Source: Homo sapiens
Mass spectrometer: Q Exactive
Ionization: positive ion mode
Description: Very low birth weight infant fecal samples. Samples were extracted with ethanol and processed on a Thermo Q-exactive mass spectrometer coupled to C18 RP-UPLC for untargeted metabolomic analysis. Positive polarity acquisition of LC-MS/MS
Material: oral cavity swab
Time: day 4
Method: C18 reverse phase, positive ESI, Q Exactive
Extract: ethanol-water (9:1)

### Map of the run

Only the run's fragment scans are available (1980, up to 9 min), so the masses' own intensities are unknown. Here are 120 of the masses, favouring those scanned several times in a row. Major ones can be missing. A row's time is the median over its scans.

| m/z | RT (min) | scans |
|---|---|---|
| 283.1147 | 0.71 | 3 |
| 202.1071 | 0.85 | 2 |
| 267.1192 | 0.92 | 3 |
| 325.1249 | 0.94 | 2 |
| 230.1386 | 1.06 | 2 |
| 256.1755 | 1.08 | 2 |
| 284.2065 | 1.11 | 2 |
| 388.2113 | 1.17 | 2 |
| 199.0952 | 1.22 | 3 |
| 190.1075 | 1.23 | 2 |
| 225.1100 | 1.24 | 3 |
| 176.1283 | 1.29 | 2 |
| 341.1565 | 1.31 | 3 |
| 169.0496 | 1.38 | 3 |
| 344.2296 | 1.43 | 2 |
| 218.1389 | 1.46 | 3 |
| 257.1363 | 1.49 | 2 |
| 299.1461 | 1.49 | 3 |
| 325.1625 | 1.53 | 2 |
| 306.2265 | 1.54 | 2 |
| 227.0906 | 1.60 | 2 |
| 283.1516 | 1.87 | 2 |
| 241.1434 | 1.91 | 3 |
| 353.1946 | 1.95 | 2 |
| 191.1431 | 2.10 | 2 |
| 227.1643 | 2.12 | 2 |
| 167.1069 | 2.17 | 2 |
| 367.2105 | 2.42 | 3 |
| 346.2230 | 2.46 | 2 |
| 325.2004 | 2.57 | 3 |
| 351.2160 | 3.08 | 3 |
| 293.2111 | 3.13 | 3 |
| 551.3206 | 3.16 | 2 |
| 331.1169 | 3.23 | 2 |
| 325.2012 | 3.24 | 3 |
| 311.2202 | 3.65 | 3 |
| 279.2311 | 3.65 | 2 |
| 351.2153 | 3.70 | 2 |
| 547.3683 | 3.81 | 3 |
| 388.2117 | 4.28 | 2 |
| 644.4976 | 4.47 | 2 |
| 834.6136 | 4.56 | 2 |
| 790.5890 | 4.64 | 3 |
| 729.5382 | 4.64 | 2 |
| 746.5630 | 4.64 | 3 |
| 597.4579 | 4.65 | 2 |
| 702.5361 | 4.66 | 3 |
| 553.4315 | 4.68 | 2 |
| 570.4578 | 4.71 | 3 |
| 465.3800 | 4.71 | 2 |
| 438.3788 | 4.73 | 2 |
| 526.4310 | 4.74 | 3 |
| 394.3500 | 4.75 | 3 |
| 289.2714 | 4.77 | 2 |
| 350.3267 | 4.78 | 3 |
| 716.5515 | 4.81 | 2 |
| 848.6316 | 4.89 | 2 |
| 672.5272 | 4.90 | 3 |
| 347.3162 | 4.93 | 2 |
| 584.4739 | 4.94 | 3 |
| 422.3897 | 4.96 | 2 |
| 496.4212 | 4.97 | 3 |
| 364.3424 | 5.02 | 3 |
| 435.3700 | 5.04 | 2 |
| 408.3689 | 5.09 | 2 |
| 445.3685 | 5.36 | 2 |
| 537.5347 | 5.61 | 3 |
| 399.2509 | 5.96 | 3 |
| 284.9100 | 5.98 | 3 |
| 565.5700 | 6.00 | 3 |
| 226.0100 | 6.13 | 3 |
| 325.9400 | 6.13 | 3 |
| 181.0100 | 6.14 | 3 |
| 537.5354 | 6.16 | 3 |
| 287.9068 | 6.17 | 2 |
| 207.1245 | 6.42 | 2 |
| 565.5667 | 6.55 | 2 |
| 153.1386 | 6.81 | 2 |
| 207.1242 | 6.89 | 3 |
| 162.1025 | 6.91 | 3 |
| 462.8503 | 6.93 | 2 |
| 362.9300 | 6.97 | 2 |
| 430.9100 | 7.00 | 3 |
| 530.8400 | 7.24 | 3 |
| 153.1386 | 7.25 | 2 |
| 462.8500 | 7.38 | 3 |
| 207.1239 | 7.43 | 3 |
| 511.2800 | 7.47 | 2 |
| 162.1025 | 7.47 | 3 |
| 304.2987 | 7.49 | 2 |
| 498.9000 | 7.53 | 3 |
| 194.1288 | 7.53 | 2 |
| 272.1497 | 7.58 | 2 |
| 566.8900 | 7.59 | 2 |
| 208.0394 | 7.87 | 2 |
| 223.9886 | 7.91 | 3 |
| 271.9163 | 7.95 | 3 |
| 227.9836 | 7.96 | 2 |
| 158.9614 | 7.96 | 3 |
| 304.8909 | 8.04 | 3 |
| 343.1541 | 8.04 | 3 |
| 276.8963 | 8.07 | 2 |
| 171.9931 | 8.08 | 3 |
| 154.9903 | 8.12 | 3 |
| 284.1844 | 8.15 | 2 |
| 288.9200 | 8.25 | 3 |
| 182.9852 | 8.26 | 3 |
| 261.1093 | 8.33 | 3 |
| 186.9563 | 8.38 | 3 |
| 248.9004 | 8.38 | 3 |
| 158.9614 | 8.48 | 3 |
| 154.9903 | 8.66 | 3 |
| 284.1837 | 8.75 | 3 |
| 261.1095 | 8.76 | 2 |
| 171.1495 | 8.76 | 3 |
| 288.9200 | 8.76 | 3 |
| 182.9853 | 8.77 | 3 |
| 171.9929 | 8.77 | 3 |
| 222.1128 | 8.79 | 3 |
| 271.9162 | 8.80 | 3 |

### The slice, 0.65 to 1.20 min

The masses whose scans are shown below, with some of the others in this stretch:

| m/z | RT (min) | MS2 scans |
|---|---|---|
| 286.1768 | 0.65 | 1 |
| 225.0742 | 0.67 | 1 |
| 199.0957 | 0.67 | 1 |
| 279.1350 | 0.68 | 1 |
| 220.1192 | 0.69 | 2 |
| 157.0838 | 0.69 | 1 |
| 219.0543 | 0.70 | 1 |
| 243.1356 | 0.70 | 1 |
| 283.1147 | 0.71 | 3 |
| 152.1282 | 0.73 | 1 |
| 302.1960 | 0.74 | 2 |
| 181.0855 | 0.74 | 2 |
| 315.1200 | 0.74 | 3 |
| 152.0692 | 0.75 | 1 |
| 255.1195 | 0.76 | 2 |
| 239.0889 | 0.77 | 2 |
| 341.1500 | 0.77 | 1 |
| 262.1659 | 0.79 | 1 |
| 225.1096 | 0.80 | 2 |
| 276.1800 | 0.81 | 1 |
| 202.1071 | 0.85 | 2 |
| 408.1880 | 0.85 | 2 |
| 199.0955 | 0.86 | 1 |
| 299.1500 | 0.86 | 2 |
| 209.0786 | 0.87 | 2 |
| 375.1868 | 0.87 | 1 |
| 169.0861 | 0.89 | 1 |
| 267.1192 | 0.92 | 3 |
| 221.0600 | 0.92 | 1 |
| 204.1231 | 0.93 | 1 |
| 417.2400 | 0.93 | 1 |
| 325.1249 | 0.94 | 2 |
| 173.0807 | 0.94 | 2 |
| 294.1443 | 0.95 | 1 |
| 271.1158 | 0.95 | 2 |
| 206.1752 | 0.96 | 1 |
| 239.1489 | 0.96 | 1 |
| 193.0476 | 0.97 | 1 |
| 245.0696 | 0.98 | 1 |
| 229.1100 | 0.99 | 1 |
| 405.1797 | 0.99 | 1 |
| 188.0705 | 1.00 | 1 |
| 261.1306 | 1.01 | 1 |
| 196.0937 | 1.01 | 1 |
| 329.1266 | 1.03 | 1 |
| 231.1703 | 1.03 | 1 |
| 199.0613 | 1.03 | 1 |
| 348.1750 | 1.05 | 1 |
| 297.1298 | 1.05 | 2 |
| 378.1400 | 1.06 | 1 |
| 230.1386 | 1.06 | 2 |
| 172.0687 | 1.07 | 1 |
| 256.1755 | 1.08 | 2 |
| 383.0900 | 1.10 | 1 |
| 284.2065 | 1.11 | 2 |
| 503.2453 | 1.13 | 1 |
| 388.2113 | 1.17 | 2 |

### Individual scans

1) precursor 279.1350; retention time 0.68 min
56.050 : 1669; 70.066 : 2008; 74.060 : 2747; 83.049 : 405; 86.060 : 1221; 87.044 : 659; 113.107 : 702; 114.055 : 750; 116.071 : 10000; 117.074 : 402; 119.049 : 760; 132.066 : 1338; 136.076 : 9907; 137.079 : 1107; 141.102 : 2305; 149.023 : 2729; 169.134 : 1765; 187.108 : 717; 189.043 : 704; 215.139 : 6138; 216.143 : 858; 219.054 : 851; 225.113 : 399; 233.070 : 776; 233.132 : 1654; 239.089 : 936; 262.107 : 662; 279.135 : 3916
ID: Tentatively tyrosyl-proline, NC(Cc1ccc(O)cc1)C(=O)N1CCCC1C(=O)O or a related isomer (C14H18N2O4, [M+H]+).
Peaks: 56.050 C3H6N+; 70.066 C4H8N+; 74.060 C3H8NO+; 83.049 C5H7O+; 86.060 C4H8NO+; 87.044 C4H7O2+; 113.107 C6H13N2+; 114.055 C5H8NO2+; 116.071 C5H10NO2+; 119.049 C8H7O+; 132.066 C5H10NO3+; 136.076 C8H10NO+; 141.102 C7H13N2O+; 149.023 C8H5O3+; 187.108 C8H15N2O3+; 262.107 C14H16NO4+; 279.135 C14H19N2O4+ (precursor)

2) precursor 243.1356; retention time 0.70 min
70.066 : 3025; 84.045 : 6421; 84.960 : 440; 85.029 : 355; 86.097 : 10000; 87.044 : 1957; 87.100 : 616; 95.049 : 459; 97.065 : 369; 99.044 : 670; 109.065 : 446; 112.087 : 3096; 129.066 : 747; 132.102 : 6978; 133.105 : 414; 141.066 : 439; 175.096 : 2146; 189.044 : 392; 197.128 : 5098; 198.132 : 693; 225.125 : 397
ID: Likely formula C11H18N2O4 ([M+H]+, ion C11H19N2O4+).
Peaks: 70.066 C4H8N+; 84.045 C4H6NO+; 86.097 C5H12N+; 87.044 C4H7O2+; 95.049 C6H7O+; 99.044 C5H7O2+; 109.065 C7H9O+; 129.066 C5H9N2O2+; 132.102 C6H14NO2+; 141.066 C6H9N2O2+; 175.096 C8H15O4+; 197.128 C10H17N2O2+
Ranked candidates for C11H18N2O4 [M+H]+: Pyroglutamylleucine, CC(C)CC(NC(=O)C1CCC(=O)N1)C(=O)O (13%); CC(C)CC1NC(=O)C(CCC(=O)O)NC1=O (3%); something else (84%)

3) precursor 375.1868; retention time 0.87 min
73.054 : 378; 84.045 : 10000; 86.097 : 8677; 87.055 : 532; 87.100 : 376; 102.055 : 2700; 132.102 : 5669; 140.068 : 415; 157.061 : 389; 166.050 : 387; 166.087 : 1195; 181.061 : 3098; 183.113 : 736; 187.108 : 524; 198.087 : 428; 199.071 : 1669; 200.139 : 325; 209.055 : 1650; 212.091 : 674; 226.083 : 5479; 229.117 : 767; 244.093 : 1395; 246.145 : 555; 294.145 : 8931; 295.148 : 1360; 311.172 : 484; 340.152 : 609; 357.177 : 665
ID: Likely formula C15H26N4O7 ([M+H]+, ion C15H27N4O7+).
Peaks: 84.045 C4H6NO+; 86.097 C5H12N+; 87.055 C3H7N2O+; 102.055 C4H8NO2+; 132.102 C6H14NO2+; 166.087 C9H12NO2+; 181.061 C8H9N2O3+; 183.113 C9H15N2O2+; 187.108 C8H15N2O3+; 198.087 C8H12N3O3+; 199.071 C8H11N2O4+; 212.091 C10H14NO4+; 226.083 C9H12N3O4+; 229.117 C10H17N2O4+; 244.093 C9H14N3O5+; 246.145 C10H20N3O4+; 294.145 C14H20N3O4+; 311.172 C14H23N4O4+; 340.152 C15H22N3O6+; 357.177 C15H25N4O6+

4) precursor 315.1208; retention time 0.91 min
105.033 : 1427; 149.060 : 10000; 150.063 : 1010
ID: Likely Diethylene glycol dibenzoate, O=C(OCCOCCOC(=O)c1ccccc1)c1ccccc1 (C18H18O5, [M+H]+).
Peaks: 105.033 C7H5O+ benzoyl; 149.060 C9H9O2+
Ranked candidates for C18H18O5 [M+H]+: Diethylene glycol dibenzoate, O=C(OCCOCCOC(=O)c1ccccc1)c1ccccc1 (84%); something else (16%)

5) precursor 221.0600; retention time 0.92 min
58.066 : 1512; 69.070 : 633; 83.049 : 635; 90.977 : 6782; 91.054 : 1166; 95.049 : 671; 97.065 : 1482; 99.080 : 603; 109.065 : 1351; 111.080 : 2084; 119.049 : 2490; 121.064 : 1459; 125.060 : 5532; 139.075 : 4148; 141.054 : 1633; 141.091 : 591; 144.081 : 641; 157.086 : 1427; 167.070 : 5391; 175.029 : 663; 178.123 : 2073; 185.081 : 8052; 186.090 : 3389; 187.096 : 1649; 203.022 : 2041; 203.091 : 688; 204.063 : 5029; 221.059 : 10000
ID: Best ion formula, uncertain: C10H10ClN4+. A better scan would help confirm this.

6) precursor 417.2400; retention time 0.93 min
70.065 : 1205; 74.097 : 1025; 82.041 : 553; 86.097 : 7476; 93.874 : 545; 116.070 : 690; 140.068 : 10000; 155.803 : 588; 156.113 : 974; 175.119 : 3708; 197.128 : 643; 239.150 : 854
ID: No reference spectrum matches. Formula: undetermined. Low-mass fragments fit 116.070 C5H10NO2+, 86.097 C5H12N+, 74.097 C4H12N+, 70.065 C4H8N+. Possible markers: 86.097 (leucine or isoleucine immonium).

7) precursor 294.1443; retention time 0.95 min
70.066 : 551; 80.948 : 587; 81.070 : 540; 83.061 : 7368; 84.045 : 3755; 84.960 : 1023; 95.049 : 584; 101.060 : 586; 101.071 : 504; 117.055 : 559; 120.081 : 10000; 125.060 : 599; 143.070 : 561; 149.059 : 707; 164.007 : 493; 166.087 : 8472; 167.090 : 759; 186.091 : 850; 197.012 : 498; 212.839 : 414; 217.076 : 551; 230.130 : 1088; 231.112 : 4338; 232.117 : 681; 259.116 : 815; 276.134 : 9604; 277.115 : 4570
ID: Tentatively Gln-Phe, NC(=O)CCC(N)C(=O)NC(Cc1ccccc1)C(=O)O or a related isomer (C14H19N3O4, [M+H]+).
Peaks: 70.066 C4H8N+; 81.070 C6H9+; 83.061 C4H7N2+; 84.045 C4H6NO+; 95.049 C6H7O+; 101.060 C5H9O2+; 101.071 C4H9N2O+; 117.055 C5H9O3+; 120.081 C8H10N+; 125.060 C7H9O2+; 143.070 C7H11O3+; 149.059 C9H9O2+; 166.087 C9H12NO2+; 186.091 C12H12NO+; 230.130 C13H16N3O+; 231.112 C13H15N2O2+; 276.134 C14H18N3O3+

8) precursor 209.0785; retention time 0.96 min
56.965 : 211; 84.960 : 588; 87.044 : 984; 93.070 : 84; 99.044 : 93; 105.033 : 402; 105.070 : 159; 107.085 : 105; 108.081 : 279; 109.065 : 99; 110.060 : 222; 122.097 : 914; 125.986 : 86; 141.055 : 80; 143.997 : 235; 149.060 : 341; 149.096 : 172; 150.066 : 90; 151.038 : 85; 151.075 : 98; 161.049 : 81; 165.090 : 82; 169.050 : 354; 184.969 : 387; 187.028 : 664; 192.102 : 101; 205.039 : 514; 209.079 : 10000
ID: Composition C9H14NaO4+; not identified further. This ion alone may not settle the call.

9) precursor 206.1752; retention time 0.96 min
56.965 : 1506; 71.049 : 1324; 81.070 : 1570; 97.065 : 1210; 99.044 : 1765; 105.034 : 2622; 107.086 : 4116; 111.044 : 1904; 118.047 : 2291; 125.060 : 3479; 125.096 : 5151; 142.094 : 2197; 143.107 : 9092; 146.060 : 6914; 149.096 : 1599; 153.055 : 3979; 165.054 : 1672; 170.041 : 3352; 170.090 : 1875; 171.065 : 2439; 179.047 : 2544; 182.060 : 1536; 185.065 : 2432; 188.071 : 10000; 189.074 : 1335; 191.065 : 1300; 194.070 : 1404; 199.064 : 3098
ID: Composition C10H24NO3+; not identified further. A better scan would help confirm this. Some main peaks are unassigned, so the spectrum may be mixed.

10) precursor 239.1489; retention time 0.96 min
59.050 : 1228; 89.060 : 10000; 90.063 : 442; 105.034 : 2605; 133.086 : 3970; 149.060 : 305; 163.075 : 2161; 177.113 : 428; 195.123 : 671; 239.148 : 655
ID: Likely pentaethylene glycol, OCCOCCOCCOCCOCCO or a close isomer (C10H22O6, [M+H]+).
Peaks: 59.050 C3H7O+; 89.060 C4H9O2+; 105.034 C7H5O+; 133.086 C6H13O3+; 177.113 C8H17O4+; 195.123 C8H19O5+; 239.148 C10H23O6+ (precursor)
Ranked candidates for C10H22O6 [M+H]+: pentaethylene glycol, OCCOCCOCCOCCOCCO (45%); something else (55%)

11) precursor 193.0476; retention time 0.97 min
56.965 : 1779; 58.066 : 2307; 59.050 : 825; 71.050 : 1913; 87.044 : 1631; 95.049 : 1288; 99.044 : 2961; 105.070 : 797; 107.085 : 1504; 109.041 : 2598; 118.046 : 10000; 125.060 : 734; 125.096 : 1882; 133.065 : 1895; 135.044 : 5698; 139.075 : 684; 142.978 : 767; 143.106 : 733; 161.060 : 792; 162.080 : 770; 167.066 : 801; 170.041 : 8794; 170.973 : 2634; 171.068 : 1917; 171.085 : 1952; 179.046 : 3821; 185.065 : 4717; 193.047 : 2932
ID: Composition C8H10NaO4+; not identified further. This ion alone may not settle the call. Some main peaks are unassigned, so the spectrum may be mixed.

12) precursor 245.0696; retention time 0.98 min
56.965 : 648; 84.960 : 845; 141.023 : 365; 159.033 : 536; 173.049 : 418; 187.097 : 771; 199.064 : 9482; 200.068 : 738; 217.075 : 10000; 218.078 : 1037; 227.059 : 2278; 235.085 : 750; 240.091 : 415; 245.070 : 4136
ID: Reads as metal adduct ion.

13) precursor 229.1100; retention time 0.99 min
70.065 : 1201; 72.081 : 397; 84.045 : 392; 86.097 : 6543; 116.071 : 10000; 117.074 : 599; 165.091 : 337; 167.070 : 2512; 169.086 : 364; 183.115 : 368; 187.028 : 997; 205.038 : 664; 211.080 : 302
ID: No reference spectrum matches. Formula: undetermined. Low-mass fragments fit 86.097 C5H12N+, 70.065 C4H8N+. Possible markers: 86.097 (leucine or isoleucine immonium).

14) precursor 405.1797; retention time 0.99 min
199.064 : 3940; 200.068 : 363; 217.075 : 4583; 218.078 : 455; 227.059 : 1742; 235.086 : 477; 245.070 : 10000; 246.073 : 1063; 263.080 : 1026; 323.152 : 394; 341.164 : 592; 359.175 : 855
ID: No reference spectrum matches. Tentative formulas, best first: C16H29N4O6S+ 0.11.

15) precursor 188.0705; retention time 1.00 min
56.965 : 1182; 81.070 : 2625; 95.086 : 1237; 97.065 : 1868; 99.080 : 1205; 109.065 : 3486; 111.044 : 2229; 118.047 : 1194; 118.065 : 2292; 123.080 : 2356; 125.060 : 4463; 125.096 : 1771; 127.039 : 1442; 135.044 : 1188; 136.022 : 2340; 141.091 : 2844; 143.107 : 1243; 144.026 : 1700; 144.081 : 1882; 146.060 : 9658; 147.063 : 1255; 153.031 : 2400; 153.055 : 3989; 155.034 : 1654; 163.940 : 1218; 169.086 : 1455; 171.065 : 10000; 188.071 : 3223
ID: Best ion formula, uncertain: C11H10NO2+. Some main peaks are unassigned, so the spectrum may be mixed.

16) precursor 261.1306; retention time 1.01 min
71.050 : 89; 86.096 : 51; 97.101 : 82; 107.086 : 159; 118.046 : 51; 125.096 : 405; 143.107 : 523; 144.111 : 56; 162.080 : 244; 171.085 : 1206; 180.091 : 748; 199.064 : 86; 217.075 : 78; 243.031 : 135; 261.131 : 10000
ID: Elutes with scan 10, and together they fit one molecule, C10H22O6, as [M+H]+ there and [M+Na]+ here. That would make the ion C10H22NaO6+.

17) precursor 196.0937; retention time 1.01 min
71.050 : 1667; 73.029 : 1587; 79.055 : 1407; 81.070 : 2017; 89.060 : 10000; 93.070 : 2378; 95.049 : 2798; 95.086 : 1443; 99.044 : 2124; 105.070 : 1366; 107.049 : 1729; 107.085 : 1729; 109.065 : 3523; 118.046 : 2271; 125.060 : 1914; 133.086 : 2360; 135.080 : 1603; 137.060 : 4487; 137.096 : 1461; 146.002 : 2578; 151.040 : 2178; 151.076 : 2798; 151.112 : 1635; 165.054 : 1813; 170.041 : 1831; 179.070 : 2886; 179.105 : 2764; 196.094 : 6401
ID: Best ion formula, uncertain: C8H15NNaO3+. This ion alone may not settle the call.
Peaks: 71.050 C4H7O+; 73.029 C3H5O2+; 79.055 C6H7+; 81.070 C6H9+; 89.060 C4H9O2+; 93.070 C7H9+; 95.049 C6H7O+; 95.086 C7H11+; 99.044 C5H7O2+; 105.070 C8H9+; 107.049 C7H7O+; 107.085 C8H11+; 109.065 C7H9O+; 125.060 C7H9O2+; 133.086 C6H13O3+; 137.060 C8H9O2+; 196.094 C8H15NNaO3+ (precursor)

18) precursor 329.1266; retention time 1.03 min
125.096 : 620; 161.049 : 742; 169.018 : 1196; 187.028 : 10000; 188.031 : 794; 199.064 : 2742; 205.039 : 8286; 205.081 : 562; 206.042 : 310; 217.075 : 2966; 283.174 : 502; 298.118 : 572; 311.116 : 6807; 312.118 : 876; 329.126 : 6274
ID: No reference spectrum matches. Tentative formulas, best first: C15H22ClN2O4+ 0.08. Neutral losses: H2O to 311.116.

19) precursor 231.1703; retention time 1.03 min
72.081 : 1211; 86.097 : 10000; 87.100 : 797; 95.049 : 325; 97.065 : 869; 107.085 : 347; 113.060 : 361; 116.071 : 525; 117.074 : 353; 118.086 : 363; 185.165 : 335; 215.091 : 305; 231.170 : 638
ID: Likely formula C11H22N2O3 ([M+H]+, ion C11H23N2O3+). Class: Carboxylic acids and derivatives.
Peaks: 72.081 C4H10N+; 86.097 C5H12N+; 97.065 C6H9O+; 116.071 C5H10NO2+; 231.170 C11H23N2O3+ (precursor)

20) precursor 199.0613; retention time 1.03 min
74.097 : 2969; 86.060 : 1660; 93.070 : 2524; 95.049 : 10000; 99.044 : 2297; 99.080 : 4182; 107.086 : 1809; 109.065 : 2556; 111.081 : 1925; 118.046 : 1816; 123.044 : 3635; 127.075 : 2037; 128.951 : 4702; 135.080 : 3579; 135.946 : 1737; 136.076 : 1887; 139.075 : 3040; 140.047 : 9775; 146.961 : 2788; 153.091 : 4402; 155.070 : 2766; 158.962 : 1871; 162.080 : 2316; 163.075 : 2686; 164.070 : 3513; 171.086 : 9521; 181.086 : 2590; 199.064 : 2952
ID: Composition C9H11O5+; not identified further. A better scan would help confirm this.

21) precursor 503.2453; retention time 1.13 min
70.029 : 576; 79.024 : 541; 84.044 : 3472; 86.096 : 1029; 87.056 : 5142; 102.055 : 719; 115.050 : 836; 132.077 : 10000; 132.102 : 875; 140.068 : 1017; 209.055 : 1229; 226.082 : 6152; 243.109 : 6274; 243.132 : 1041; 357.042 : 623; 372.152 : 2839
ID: Likely formula C20H34N6O9 ([M+H]+, ion C20H35N6O9+).
Peaks: 70.029 C3H4NO+; 84.044 C4H6NO+; 86.096 C5H12N+; 87.056 C3H7N2O+; 102.055 C4H8NO2+; 115.050 C4H7N2O2+; 132.077 C4H10N3O2+; 132.102 C6H14NO2+; 209.055 C9H9N2O4+; 226.082 C9H12N3O4+; 243.132 C9H17N5O3+•; 372.152 C14H22N5O7+
Ranked candidates for C20H34N6O9 [M+H]+: CC(C)CC(NC(=O)C(CCC(=O)O)NC(=O)C(CCC(N)=O)NC(=O)C(N)CC(N)=O)C(=O)O (in silico) (8%); CCC(C)C(NC(=O)C(CCC(=O)O)NC(=O)C(CCC(N)=O)NC(=O)C(N)CC(N)=O)C(=O)O (in silico) (3%); something else (89%)

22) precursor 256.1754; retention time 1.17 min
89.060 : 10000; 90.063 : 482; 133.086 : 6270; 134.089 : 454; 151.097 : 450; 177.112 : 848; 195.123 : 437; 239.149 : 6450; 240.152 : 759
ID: [M+NH4]+ of C10H22O6: pentaethylene glycol, OCCOCCOCCOCCOCCO.
Peaks: 89.060 C4H9O2+; 133.086 C6H13O3+; 151.097 C6H15O4+; 177.112 C8H17O4+; 195.123 C8H19O5+; 239.149 C10H23O6+
Ranked candidates for C10H22O6 [M+NH4]+: pentaethylene glycol, OCCOCCOCCOCCOCCO (91%); something else (9%)

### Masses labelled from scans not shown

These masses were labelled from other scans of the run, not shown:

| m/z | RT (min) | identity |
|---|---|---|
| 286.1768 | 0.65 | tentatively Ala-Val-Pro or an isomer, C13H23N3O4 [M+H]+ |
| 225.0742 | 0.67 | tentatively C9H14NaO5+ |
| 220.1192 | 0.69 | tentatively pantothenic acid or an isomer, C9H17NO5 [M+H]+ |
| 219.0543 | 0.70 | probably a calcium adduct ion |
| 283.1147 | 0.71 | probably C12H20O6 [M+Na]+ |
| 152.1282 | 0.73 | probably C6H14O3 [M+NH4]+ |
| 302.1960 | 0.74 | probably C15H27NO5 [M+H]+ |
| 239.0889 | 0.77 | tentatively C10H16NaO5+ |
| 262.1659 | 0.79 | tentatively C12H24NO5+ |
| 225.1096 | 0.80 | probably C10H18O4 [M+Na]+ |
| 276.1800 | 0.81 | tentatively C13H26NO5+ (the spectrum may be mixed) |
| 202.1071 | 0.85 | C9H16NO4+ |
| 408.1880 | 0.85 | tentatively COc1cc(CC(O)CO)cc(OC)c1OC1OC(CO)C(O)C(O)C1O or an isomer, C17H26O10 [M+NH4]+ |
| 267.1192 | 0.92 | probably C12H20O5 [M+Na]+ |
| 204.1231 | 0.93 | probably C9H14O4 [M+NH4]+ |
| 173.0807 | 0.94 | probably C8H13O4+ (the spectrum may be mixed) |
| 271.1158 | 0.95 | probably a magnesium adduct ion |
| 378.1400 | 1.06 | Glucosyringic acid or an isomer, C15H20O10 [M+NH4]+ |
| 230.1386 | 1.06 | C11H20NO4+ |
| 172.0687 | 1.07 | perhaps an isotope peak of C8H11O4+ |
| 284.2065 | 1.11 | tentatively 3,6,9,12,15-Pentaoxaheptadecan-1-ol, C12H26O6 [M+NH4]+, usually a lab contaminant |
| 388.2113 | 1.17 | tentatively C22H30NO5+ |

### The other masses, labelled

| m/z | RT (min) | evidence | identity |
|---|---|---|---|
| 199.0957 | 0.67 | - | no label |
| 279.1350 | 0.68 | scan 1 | tentatively tyrosyl-proline or an isomer, C14H18N2O4 [M+H]+ |
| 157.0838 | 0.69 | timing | probably [M+Na]+ of the molecule that gives 152.1282 (C6H14O3) |
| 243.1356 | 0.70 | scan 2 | probably C11H18N2O4 [M+H]+ |
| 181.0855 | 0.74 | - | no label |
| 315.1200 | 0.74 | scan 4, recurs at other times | likely Diethylene glycol dibenzoate, C18H18O5 [M+H]+, usually a lab contaminant (perhaps background, or a peak's tail) |
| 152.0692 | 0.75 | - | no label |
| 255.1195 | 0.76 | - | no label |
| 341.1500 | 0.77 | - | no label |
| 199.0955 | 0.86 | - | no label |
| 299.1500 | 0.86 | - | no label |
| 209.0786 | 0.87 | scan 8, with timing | probably [M+Na]+ of the molecule that gives 204.1231 (C9H14O4) |
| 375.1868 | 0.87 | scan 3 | probably C15H26N4O7 [M+H]+ |
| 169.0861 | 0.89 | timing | probably [M+H-H2O]+ of the molecule that gives 204.1231 (C9H14O4) |
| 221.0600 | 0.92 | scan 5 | tentatively C10H10ClN4+ |
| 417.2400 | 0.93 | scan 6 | no label |
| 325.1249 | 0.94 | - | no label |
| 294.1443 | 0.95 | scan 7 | tentatively Gln-Phe or an isomer, C14H19N3O4 [M+H]+ |
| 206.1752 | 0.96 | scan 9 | probably C10H24NO3+ (the spectrum may be mixed) |
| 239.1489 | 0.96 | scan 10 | likely pentaethylene glycol or an isomer, C10H22O6 [M+H]+, usually a lab contaminant |
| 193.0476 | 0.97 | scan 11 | probably C8H10NaO4+ (the spectrum may be mixed) |
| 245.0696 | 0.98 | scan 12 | probably a metal adduct ion |
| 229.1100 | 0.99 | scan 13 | no label |
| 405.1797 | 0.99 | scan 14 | no label |
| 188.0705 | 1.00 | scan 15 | tentatively C11H10NO2+ (the spectrum may be mixed) |
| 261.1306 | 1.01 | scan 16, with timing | probably [M+Na]+ of the molecule that gives 239.1489 (likely pentaethylene glycol or an isomer), usually a lab contaminant |
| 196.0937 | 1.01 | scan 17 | tentatively C8H15NNaO3+ |
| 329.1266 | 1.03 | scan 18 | no label |
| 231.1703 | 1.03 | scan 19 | probably C11H22N2O3 [M+H]+ |
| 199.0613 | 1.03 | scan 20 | probably C9H11O5+ |
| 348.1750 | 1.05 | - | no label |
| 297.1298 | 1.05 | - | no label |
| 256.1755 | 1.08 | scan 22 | pentaethylene glycol, C10H22O6 [M+NH4]+, usually a lab contaminant |
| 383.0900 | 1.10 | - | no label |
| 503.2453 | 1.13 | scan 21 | probably C20H34N6O9 [M+H]+ |

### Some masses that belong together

- At 0.73 min, 2 masses probably come from one molecule, C6H14O3: 152.1282 [M+NH4]+ and 157.0838 [M+Na]+.
- At 0.93 min, 3 masses probably come from one molecule, C9H14O4: 204.1231 [M+NH4]+, 209.0786 [M+Na]+ and 169.0861 [M+H-H2O]+.
- At 0.96 min, 2 masses probably come from one molecule, likely pentaethylene glycol or an isomer (C10H22O6), usually a lab contaminant: 239.1489 [M+H]+ and 261.1306 [M+Na]+.